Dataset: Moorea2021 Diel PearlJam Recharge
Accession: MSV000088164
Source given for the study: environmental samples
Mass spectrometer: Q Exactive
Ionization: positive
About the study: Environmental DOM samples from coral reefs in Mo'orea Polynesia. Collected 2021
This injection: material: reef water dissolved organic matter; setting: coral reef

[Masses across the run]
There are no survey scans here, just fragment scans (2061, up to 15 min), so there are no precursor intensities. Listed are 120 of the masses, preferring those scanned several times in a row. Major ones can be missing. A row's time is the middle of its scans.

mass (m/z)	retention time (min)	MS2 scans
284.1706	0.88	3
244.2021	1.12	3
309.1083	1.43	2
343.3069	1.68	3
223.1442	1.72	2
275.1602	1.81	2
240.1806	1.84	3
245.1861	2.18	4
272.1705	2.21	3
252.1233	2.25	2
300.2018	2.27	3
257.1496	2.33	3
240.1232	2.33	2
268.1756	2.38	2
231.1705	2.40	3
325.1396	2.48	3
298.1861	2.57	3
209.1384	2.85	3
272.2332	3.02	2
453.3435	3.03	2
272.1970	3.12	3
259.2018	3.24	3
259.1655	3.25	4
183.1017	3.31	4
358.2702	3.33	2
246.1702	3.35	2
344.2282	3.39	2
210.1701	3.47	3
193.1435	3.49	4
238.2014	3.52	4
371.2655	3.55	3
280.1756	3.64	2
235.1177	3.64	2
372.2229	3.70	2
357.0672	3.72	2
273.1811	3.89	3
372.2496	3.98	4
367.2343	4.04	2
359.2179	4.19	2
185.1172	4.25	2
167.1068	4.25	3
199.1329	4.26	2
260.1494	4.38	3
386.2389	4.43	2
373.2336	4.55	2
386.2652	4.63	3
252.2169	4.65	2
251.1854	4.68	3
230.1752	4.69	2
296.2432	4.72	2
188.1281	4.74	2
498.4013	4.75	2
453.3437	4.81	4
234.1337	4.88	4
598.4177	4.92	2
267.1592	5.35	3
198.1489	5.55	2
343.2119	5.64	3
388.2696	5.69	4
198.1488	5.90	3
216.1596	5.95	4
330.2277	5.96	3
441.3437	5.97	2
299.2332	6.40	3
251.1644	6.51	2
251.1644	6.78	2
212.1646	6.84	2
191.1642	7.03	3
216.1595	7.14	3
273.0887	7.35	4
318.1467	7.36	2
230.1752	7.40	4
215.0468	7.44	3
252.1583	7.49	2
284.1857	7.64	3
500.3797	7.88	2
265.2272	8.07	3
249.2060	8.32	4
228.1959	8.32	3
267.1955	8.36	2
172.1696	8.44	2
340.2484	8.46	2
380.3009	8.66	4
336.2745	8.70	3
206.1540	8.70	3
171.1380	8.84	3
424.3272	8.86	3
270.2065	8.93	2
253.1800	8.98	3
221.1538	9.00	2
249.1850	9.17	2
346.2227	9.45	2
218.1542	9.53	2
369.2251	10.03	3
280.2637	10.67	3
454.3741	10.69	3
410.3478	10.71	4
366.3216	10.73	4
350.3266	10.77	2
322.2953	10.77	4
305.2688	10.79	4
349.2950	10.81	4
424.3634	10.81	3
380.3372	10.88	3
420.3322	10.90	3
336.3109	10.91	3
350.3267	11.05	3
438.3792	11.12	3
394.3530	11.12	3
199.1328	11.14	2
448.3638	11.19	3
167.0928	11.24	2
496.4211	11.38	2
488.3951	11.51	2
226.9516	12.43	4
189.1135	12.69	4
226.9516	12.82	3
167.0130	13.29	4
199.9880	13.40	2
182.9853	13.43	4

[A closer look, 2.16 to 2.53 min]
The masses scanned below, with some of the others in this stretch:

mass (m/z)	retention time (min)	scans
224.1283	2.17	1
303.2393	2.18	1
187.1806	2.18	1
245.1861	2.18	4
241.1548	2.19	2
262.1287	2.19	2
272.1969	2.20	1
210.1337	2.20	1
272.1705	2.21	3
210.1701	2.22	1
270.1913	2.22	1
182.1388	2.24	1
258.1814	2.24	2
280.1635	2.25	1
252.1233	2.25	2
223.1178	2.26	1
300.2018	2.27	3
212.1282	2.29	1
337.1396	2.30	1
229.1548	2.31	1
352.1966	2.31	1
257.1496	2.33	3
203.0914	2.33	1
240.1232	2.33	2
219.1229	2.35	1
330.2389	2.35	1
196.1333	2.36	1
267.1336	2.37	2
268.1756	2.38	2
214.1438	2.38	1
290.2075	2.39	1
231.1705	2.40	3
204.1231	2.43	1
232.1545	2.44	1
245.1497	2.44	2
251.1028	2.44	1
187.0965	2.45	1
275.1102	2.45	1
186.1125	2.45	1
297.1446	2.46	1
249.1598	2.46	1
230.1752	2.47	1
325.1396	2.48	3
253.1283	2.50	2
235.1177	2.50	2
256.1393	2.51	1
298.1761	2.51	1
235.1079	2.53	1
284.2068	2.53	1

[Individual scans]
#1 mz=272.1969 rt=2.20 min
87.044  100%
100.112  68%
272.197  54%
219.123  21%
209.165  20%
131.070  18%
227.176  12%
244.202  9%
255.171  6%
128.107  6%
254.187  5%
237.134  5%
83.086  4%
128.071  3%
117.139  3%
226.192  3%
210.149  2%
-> C13H26N3O3+; most likely C13H25N3O3 as [M+H]+. No structure assigned. (p = 0.78).
Assigned peaks: m/z 83.086 C6H11+; m/z 87.044 C4H7O2+; m/z 100.112 C6H14N+; m/z 128.107 C7H14NO+; m/z 131.070 C6H11O3+; m/z 209.165 C12H21N2O+ (loss of CH5NO2); m/z 227.176 C12H23N2O2+ (loss of CH3NO); m/z 244.202 C12H26N3O2+ (loss of CO); m/z 254.187 C13H24N3O2+ (loss of H2O); m/z 255.171 C13H23N2O3+ (loss of NH3); m/z 272.197 precursor

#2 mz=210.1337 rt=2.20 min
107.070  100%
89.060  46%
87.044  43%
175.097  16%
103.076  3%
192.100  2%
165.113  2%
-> C8H20NO5+; most likely C8H16O5 as [M+NH4]+. No structure assigned. (p = 0.95).
Assigned peaks: m/z 87.044 C4H7O2+; m/z 89.060 C4H9O2+; m/z 107.070 C4H11O3+; m/z 175.097 C8H15O4+ (loss of H2O + NH3)

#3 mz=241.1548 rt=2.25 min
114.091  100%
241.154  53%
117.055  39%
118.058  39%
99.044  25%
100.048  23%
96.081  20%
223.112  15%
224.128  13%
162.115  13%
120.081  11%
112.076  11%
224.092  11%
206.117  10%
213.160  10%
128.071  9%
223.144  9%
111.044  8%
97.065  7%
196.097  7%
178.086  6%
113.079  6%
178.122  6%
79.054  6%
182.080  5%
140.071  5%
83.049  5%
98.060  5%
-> Composition C12H21N2O3+; not identified further. (p = 0.96).
Assigned peaks: m/z 79.054 C6H7+; m/z 83.049 C5H7O+; m/z 96.081 C6H10N+; m/z 97.065 C6H9O+; m/z 98.060 C5H8NO+; m/z 99.044 C5H7O2+; m/z 111.044 C6H7O2+; m/z 112.076 C6H10NO+; m/z 114.091 C6H12NO+; m/z 117.055 C5H9O3+; m/z 120.081 C8H10N+; m/z 128.071 C6H10NO2+; m/z 140.071 C7H10NO2+; m/z 162.115 C10H14N2+•; m/z 178.086 C10H12NO2+; m/z 178.122 C11H16NO+ (loss of CH5NO2); m/z 182.080 C9H12NO3+ (loss of C3H9N); m/z 196.097 C10H14NO3+ (loss of C2H7N); m/z 206.117 C12H16NO2+ (loss of H2O + NH3); m/z 213.160 C11H21N2O2+ (loss of CO); m/z 223.144 C12H19N2O2+ (loss of H2O); m/z 224.128 C12H18NO3+ (loss of NH3); m/z 241.154 precursor
Candidates for C12H20N2O3 [M+H]+, with the chance of each: O=C1CCCCC(=O)NC(=O)CCCCCN1 (in silico) (0.11); 4-(6-aminohexanoylamino)cyclopent-2-ene-1-carboxylic acid, NCCCCCC(=O)NC1C=CC(C(=O)O)C1 (0.05); not listed (0.84)

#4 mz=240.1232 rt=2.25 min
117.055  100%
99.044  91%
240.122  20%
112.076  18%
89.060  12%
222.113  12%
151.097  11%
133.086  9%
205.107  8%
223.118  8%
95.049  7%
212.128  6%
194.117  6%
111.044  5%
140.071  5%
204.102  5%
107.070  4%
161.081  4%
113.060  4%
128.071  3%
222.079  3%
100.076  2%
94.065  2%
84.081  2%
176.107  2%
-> Composition C12H18NO4+; not identified further. (p = 0.99).
Assigned peaks: m/z 89.060 C4H9O2+; m/z 95.049 C6H7O+; m/z 99.044 C5H7O2+; m/z 107.070 C4H11O3+; m/z 111.044 C6H7O2+; m/z 112.076 C6H10NO+; m/z 113.060 C6H9O2+; m/z 117.055 C5H9O3+; m/z 133.086 C6H13O3+; m/z 140.071 C7H10NO2+; m/z 151.097 C6H15O4+ (loss of C6H3N); m/z 161.081 C7H13O4+ (loss of C5H5N); m/z 194.117 C11H16NO2+ (loss of CH2O2); m/z 204.102 C12H14NO2+ (loss of 2 H2O); m/z 212.128 C11H18NO3+ (loss of CO); m/z 222.113 C12H16NO3+ (loss of H2O); m/z 240.122 precursor

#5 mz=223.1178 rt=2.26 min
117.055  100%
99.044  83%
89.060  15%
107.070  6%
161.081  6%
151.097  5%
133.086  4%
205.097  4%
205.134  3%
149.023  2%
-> Composition C9H19O6+; not identified further. (p = 1.00).
Assigned peaks: m/z 89.060 C4H9O2+; m/z 99.044 C5H7O2+; m/z 107.070 C4H11O3+; m/z 117.055 C5H9O3+; m/z 133.086 C6H13O3+ (loss of C3H6O3); m/z 151.097 C6H15O4+ (loss of C3H4O2); m/z 161.081 C7H13O4+ (loss of C2H6O2)

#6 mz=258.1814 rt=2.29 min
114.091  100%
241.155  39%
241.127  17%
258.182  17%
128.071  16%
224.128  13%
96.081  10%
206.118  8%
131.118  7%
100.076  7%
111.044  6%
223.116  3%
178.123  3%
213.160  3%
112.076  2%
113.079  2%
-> C12H24N3O3+; most likely C12H23N3O3 as [M+H]+. No structure assigned. (p = 0.97). Class: Fatty Acyls.
Assigned peaks: m/z 96.081 C6H10N+; m/z 100.076 C5H10NO+; m/z 111.044 C6H7O2+; m/z 114.091 C6H12NO+; m/z 128.071 C6H10NO2+; m/z 131.118 C6H15N2O+; m/z 241.155 C12H21N2O3+ (loss of NH3); m/z 258.182 precursor
Candidates for C12H23N3O3 [M+H]+, with the chance of each: NC(=O)CCCCCNC(=O)CCCCC(N)=O (in silico) (0.18); not listed (0.82)

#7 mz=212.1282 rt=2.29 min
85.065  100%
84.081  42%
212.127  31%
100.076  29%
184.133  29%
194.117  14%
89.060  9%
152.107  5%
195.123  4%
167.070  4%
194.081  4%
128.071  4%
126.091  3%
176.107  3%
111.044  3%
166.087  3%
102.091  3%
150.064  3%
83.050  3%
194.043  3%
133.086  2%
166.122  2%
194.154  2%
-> Composition C11H18NO3+; not identified further. (p = 1.00).
Assigned peaks: m/z 84.081 C5H10N+; m/z 85.065 C5H9O+; m/z 100.076 C5H10NO+; m/z 152.107 C9H14NO+ (loss of C2H4O2); m/z 167.070 C9H11O3+ (loss of C2H7N); m/z 184.133 C10H18NO2+ (loss of CO); m/z 194.117 C11H16NO2+ (loss of H2O); m/z 212.127 precursor

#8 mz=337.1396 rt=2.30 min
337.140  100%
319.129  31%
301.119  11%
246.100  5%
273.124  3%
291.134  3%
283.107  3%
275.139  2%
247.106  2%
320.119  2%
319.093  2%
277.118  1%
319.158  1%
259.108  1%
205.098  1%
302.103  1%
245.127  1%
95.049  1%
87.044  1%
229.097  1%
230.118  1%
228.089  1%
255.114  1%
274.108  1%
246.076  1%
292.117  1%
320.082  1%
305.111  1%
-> C16H21N2O6+; most likely C16H20N2O6 as [M+H]+. No structure assigned. (p = 0.76).
Assigned peaks: m/z 246.100 C13H14N2O3+•; m/z 273.124 C15H17N2O3+ (loss of CH2O2 + H2O); m/z 275.139 C15H19N2O3+ (loss of CH2O3); m/z 277.118 C14H17N2O4+ (loss of C2H4O2); m/z 291.134 C15H19N2O4+ (loss of CH2O2); m/z 301.119 C16H17N2O4+ (loss of 2 H2O); m/z 319.129 C16H19N2O5+ (loss of H2O); m/z 337.140 precursor

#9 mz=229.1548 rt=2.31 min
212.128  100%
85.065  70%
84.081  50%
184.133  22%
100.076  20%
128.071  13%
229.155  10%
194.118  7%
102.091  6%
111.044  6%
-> Composition C11H21N2O3+; not identified further. (p = 1.00).
Assigned peaks: m/z 84.081 C5H10N+; m/z 85.065 C5H9O+; m/z 100.076 C5H10NO+; m/z 102.091 C5H12NO+; m/z 111.044 C6H7O2+; m/z 128.071 C6H10NO2+; m/z 184.133 C10H18NO2+ (loss of CH3NO); m/z 194.118 C11H16NO2+ (loss of H2O + NH3); m/z 212.128 C11H18NO3+ (loss of NH3); m/z 229.155 precursor

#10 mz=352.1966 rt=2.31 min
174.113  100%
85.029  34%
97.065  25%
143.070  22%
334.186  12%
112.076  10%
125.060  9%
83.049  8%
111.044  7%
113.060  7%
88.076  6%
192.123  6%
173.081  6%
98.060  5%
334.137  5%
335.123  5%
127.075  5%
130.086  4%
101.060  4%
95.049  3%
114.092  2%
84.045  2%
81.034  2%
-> Best ion formula, uncertain: C15H30NO8+. (p = 0.90).
Assigned peaks: m/z 83.049 C5H7O+; m/z 85.029 C4H5O2+; m/z 88.076 C4H10NO+; m/z 97.065 C6H9O+; m/z 98.060 C5H8NO+; m/z 101.060 C5H9O2+; m/z 111.044 C6H7O2+; m/z 112.076 C6H10NO+; m/z 113.060 C6H9O2+; m/z 125.060 C7H9O2+; m/z 127.075 C7H11O2+; m/z 130.086 C6H12NO2+; m/z 143.070 C7H11O3+; m/z 173.081 C8H13O4+; m/z 174.113 C8H16NO3+; m/z 192.123 C8H18NO4+; m/z 334.186 C15H28NO7+ (loss of H2O)

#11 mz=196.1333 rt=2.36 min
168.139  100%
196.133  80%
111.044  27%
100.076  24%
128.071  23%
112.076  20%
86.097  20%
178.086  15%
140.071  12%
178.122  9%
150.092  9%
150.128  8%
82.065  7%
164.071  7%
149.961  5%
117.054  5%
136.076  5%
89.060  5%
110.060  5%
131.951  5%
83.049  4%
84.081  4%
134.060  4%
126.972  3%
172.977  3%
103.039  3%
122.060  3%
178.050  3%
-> Composition C11H18NO2+; not identified further. Possibly formed in the source. (p = 0.99).
Assigned peaks: m/z 82.065 C5H8N+; m/z 83.049 C5H7O+; m/z 84.081 C5H10N+; m/z 86.097 C5H12N+; m/z 100.076 C5H10NO+ (loss of C6H8O); m/z 110.060 C6H8NO+ (loss of C5H10O); m/z 111.044 C6H7O2+ (loss of C5H11N); m/z 112.076 C6H10NO+ (loss of C5H8O); m/z 128.071 C6H10NO2+ (loss of C5H8); m/z 136.076 C8H10NO+ (loss of C3H8O); m/z 140.071 C7H10NO2+ (loss of C4H8); m/z 150.092 C9H12NO+ (loss of C2H6O); m/z 150.128 C10H16N+ (loss of CH2O2); m/z 168.139 C10H18NO+ (loss of CO); m/z 178.122 C11H16NO+ (loss of H2O); m/z 196.133 precursor

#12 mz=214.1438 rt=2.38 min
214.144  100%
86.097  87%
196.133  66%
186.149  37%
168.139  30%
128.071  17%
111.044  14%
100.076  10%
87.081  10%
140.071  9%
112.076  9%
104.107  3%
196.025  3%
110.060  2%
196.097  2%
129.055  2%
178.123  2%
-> Composition C11H20NO3+; not identified further. (p = 1.00).
Assigned peaks: m/z 86.097 C5H12N+; m/z 87.081 C5H11O+; m/z 100.076 C5H10NO+; m/z 111.044 C6H7O2+; m/z 112.076 C6H10NO+; m/z 128.071 C6H10NO2+ (loss of C5H10O); m/z 140.071 C7H10NO2+ (loss of C4H10O); m/z 168.139 C10H18NO+ (loss of CH2O2); m/z 186.149 C10H20NO2+ (loss of CO); m/z 196.133 C11H18NO2+ (loss of H2O); m/z 214.144 precursor

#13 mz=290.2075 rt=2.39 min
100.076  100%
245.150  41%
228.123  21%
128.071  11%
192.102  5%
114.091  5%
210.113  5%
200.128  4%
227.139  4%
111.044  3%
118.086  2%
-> Best ion formula, uncertain: C13H28N3O4+. (p = 0.55).
Assigned peaks: m/z 100.076 C5H10NO+; m/z 114.091 C6H12NO+; m/z 128.071 C6H10NO2+; m/z 245.150 C11H21N2O4+ (loss of C2H7N)

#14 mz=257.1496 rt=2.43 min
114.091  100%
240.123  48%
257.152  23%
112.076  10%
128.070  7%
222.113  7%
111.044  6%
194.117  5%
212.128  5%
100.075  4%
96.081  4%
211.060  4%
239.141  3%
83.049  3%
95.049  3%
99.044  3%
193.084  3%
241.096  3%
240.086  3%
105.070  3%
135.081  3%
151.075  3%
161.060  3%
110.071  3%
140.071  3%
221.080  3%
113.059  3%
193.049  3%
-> Composition C12H21N2O4+; not identified further. (p = 0.99).
Assigned peaks: m/z 96.081 C6H10N+; m/z 100.075 C5H10NO+; m/z 111.044 C6H7O2+; m/z 112.076 C6H10NO+; m/z 114.091 C6H12NO+; m/z 128.070 C6H10NO2+; m/z 194.117 C11H16NO2+ (loss of CH5NO2); m/z 212.128 C11H18NO3+ (loss of CH3NO); m/z 222.113 C12H16NO3+ (loss of H2O + NH3); m/z 240.123 C12H18NO4+ (loss of NH3); m/z 257.152 precursor

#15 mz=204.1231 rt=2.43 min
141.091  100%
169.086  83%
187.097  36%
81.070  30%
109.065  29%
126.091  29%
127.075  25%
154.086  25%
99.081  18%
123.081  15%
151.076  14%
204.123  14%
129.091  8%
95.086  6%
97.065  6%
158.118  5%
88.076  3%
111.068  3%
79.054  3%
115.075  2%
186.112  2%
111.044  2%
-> Composition C9H18NO4+; not identified further. (p = 1.00).
Assigned peaks: m/z 81.070 C6H9+; m/z 95.086 C7H11+; m/z 97.065 C6H9O+; m/z 99.081 C6H11O+; m/z 109.065 C7H9O+; m/z 123.081 C8H11O+; m/z 127.075 C7H11O2+ (loss of C2H7NO2); m/z 129.091 C7H13O2+ (loss of C2H5NO2); m/z 141.091 C8H13O2+ (loss of CH5NO2); m/z 151.076 C9H11O2+ (loss of 2 H2O + NH3); m/z 154.086 C8H12NO2+; m/z 158.118 C8H16NO2+ (loss of CH2O2); m/z 169.086 C9H13O3+ (loss of H2O + NH3); m/z 187.097 C9H15O4+ (loss of NH3); m/z 204.123 precursor

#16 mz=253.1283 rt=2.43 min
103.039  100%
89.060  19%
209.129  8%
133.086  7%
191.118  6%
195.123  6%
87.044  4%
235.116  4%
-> [M+H]+ of C10H20O7; best candidate, uncertain: O=C(CO)OCCOCCOCCOCCO. (p = 0.52).
Assigned peaks: m/z 87.044 C4H7O2+; m/z 89.060 C4H9O2+; m/z 103.039 C4H7O3+; m/z 133.086 C6H13O3+; m/z 195.123 C8H19O5+ (loss of C2H2O2)
Candidates for C10H20O7 [M+H]+, with the chance of each: O=C(CO)OCCOCCOCCOCCO (0.52); not listed (0.48)

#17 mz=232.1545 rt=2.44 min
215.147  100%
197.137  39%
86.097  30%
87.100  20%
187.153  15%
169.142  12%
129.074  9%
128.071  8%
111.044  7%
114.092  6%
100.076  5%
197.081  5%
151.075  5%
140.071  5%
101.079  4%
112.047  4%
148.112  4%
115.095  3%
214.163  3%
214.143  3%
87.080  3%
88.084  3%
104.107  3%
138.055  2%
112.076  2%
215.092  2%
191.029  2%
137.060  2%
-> Best ion formula, uncertain: C11H22NO4+.

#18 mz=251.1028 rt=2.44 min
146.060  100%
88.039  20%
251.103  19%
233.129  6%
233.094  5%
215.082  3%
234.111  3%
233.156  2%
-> C12H15N2O4+; most likely C12H14N2O4 as [M+H]+. No structure assigned. (p = 0.80).
Assigned peaks: m/z 88.039 C3H6NO2+; m/z 146.060 C9H8NO+; m/z 251.103 precursor
Candidates for C12H14N2O4 [M+H]+, with the chance of each: COC(=O)C(N)CC1(O)C(=O)Nc2ccccc21 (in silico) (0.10); not listed (0.90)

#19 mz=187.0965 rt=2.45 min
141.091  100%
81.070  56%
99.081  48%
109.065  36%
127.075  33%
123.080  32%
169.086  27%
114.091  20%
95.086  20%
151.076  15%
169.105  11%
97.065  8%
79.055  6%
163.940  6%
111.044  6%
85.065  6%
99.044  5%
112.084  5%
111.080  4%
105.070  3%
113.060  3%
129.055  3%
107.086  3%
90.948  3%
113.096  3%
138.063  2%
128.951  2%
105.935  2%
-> C9H15O4+; most likely C9H14O4 as [M+H]+. No structure assigned. (p = 0.95).
Assigned peaks: m/z 79.055 C6H7+; m/z 81.070 C6H9+; m/z 85.065 C5H9O+; m/z 95.086 C7H11+ (loss of C2H4O4); m/z 97.065 C6H9O+ (loss of C3H6O3); m/z 99.044 C5H7O2+ (loss of C4H8O2); m/z 99.081 C6H11O+ (loss of C3H4O3); m/z 109.065 C7H9O+ (loss of C2H6O3); m/z 111.044 C6H7O2+ (loss of C3H8O2); m/z 111.080 C7H11O+ (loss of C2H4O3); m/z 123.080 C8H11O+ (loss of CH2O2 + H2O); m/z 127.075 C7H11O2+ (loss of C2H4O2); m/z 141.091 C8H13O2+ (loss of CH2O2); m/z 151.076 C9H11O2+ (loss of 2 H2O); m/z 169.086 C9H13O3+ (loss of H2O)

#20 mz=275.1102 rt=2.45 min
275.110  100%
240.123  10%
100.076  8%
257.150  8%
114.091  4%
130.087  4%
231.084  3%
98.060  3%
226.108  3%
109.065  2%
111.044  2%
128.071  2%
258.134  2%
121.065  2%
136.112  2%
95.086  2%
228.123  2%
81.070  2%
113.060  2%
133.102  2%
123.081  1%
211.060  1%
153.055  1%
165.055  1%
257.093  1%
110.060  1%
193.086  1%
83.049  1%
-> Comes out with scan 16, and together they fit one molecule, C10H20O7, as [M+H]+ there and [M+Na]+ here. That would make the ion C10H20NaO7+.

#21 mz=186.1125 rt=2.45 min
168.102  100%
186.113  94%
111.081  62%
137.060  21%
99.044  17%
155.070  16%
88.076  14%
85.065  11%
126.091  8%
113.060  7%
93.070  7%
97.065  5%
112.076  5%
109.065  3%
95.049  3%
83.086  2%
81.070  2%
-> Composition C9H16NO3+; not identified further. (p = 1.00).
Assigned peaks: m/z 85.065 C5H9O+; m/z 88.076 C4H10NO+ (loss of C5H6O2); m/z 93.070 C7H9+ (loss of C2H7NO3); m/z 97.065 C6H9O+ (loss of C3H7NO2); m/z 99.044 C5H7O2+ (loss of C4H9NO); m/z 111.081 C7H11O+ (loss of C2H5NO2); m/z 112.076 C6H10NO+ (loss of C3H6O2); m/z 113.060 C6H9O2+ (loss of C3H7NO); m/z 126.091 C7H12NO+ (loss of C2H4O2); m/z 137.060 C8H9O2+; m/z 155.070 C8H11O3+ (loss of CH5N); m/z 168.102 C9H14NO2+ (loss of H2O); m/z 186.113 precursor

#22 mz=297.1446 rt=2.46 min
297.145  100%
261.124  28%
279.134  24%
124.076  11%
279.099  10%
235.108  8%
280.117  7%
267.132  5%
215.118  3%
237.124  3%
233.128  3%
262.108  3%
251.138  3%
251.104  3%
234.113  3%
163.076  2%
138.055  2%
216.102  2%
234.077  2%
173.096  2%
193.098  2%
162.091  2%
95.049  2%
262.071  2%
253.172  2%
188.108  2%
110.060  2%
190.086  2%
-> Composition C14H21N2O5+; not identified further. (p = 0.99).
Assigned peaks: m/z 95.049 C6H7O+; m/z 110.060 C6H8NO+; m/z 124.076 C7H10NO+; m/z 138.055 C7H8NO2+; m/z 162.091 C10H12NO+; m/z 163.076 C10H11O2+; m/z 173.096 C12H13O+; m/z 190.086 C11H12NO2+; m/z 193.098 C10H13N2O2+; m/z 215.118 C13H15N2O+; m/z 216.102 C13H14NO2+; m/z 233.128 C13H17N2O2+ (loss of CH2O2 + H2O); m/z 234.077 C12H12NO4+; m/z 234.113 C13H16NO3+ (loss of CH5NO2); m/z 235.108 C12H15N2O3+ (loss of C2H6O2); m/z 237.124 C12H17N2O3+ (loss of C2H4O2); m/z 251.138 C13H19N2O3+ (loss of CH2O2); m/z 261.124 C14H17N2O3+ (loss of 2 H2O); m/z 262.108 C14H16NO4+ (loss of H2O + NH3); m/z 279.134 C14H19N2O4+ (loss of H2O); m/z 297.145 precursor

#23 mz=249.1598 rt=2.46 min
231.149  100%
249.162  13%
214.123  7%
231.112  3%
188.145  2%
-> C14H21N2O2+; most likely C14H20N2O2 as [M+H]+. No structure assigned. (p = 0.72).
Assigned peaks: m/z 214.123 C14H16NO+ (loss of H2O + NH3); m/z 231.149 C14H19N2O+ (loss of H2O); m/z 249.162 precursor

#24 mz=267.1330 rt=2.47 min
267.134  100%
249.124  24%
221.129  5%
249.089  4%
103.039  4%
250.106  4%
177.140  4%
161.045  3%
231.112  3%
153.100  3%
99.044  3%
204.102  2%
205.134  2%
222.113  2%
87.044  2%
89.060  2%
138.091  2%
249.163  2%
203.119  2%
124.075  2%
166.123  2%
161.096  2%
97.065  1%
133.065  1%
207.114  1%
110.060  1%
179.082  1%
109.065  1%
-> Composition C13H19N2O4+; not identified further. (p = 0.91).
Assigned peaks: m/z 87.044 C4H7O2+; m/z 89.060 C4H9O2+; m/z 97.065 C6H9O+; m/z 99.044 C5H7O2+; m/z 103.039 C4H7O3+; m/z 109.065 C7H9O+; m/z 110.060 C6H8NO+; m/z 124.075 C7H10NO+; m/z 133.065 C9H9O+; m/z 138.091 C8H12NO+; m/z 161.096 C11H13O+; m/z 166.123 C10H16NO+; m/z 177.140 C11H17N2+ (loss of C2H2O4); m/z 179.082 C9H11N2O2+ (loss of C4H8O2); m/z 204.102 C12H14NO2+ (loss of CH5NO2); m/z 205.134 C12H17N2O+ (loss of CH2O3); m/z 221.129 C12H17N2O2+ (loss of CH2O2); m/z 222.113 C12H16NO3+ (loss of CH3NO); m/z 231.112 C13H15N2O2+ (loss of 2 H2O); m/z 249.124 C13H17N2O3+ (loss of H2O); m/z 267.134 precursor

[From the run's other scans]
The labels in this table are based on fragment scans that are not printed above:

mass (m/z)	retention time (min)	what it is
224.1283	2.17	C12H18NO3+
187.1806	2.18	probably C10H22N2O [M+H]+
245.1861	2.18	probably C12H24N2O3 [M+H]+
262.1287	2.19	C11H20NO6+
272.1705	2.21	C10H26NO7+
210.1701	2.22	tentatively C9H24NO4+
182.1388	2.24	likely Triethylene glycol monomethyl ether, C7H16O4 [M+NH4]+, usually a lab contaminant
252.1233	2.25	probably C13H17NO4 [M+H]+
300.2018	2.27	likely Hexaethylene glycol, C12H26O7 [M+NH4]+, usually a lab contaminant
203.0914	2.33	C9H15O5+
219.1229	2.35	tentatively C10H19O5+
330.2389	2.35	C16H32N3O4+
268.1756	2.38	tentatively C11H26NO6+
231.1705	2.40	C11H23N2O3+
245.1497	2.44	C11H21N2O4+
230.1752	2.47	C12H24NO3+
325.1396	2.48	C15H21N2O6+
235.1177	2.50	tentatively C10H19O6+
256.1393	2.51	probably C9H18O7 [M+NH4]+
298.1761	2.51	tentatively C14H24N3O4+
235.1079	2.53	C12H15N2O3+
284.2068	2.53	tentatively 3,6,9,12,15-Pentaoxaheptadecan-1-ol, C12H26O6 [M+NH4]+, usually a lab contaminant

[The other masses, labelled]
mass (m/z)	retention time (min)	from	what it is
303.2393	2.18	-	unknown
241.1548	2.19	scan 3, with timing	probably [M+H-NH3]+ of the molecule that gives 258.1814 (C12H23N3O3)
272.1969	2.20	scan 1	probably C13H25N3O3 [M+H]+
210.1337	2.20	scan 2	probably C8H16O5 [M+NH4]+
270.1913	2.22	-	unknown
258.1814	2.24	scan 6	probably C12H23N3O3 [M+H]+
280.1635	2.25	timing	probably [M+Na]+ of the molecule that gives 258.1814 (C12H23N3O3)
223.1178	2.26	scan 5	C9H19O6+
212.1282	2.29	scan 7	C11H18NO3+
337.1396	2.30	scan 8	probably C16H20N2O6 [M+H]+
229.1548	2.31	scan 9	C11H21N2O3+
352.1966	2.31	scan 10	tentatively C15H30NO8+
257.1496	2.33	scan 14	C12H21N2O4+
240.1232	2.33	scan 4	C12H18NO4+
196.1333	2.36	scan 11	C11H18NO2+
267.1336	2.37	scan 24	C13H19N2O4+
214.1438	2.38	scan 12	C11H20NO3+
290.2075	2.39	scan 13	tentatively C13H28N3O4+
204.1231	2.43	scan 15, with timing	probably [M+NH4]+ of the molecule that gives 187.0965 (C9H14O4)
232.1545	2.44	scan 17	tentatively C11H22NO4+
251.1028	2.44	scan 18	probably C12H14N2O4 [M+H]+
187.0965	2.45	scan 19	probably C9H14O4 [M+H]+
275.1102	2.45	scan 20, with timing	probably [M+Na]+ of the molecule that gives 253.1283 (tentatively O=C(CO)OCCOCCOCCOCCO), usually a lab contaminant
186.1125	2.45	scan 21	C9H16NO3+
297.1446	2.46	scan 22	C14H21N2O5+
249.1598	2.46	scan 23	probably C14H20N2O2 [M+H]+
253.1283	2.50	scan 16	tentatively O=C(CO)OCCOCCOCCOCCO, C10H20O7 [M+H]+, usually a lab contaminant

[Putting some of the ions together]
- At 2.24 min, 3 masses probably come from one molecule, C12H23N3O3: 258.1814 [M+H]+, 280.1635 [M+Na]+ and 241.1548 [M+H-NH3]+.
- At 2.45 min, 2 masses probably come from one molecule, C9H14O4: 187.0965 [M+H]+ and 204.1231 [M+NH4]+.
- At 2.50 min, 2 masses probably come from one molecule, tentatively O=C(CO)OCCOCCOCCOCCO (C10H20O7), usually a lab contaminant: 253.1283 [M+H]+ and 275.1102 [M+Na]+.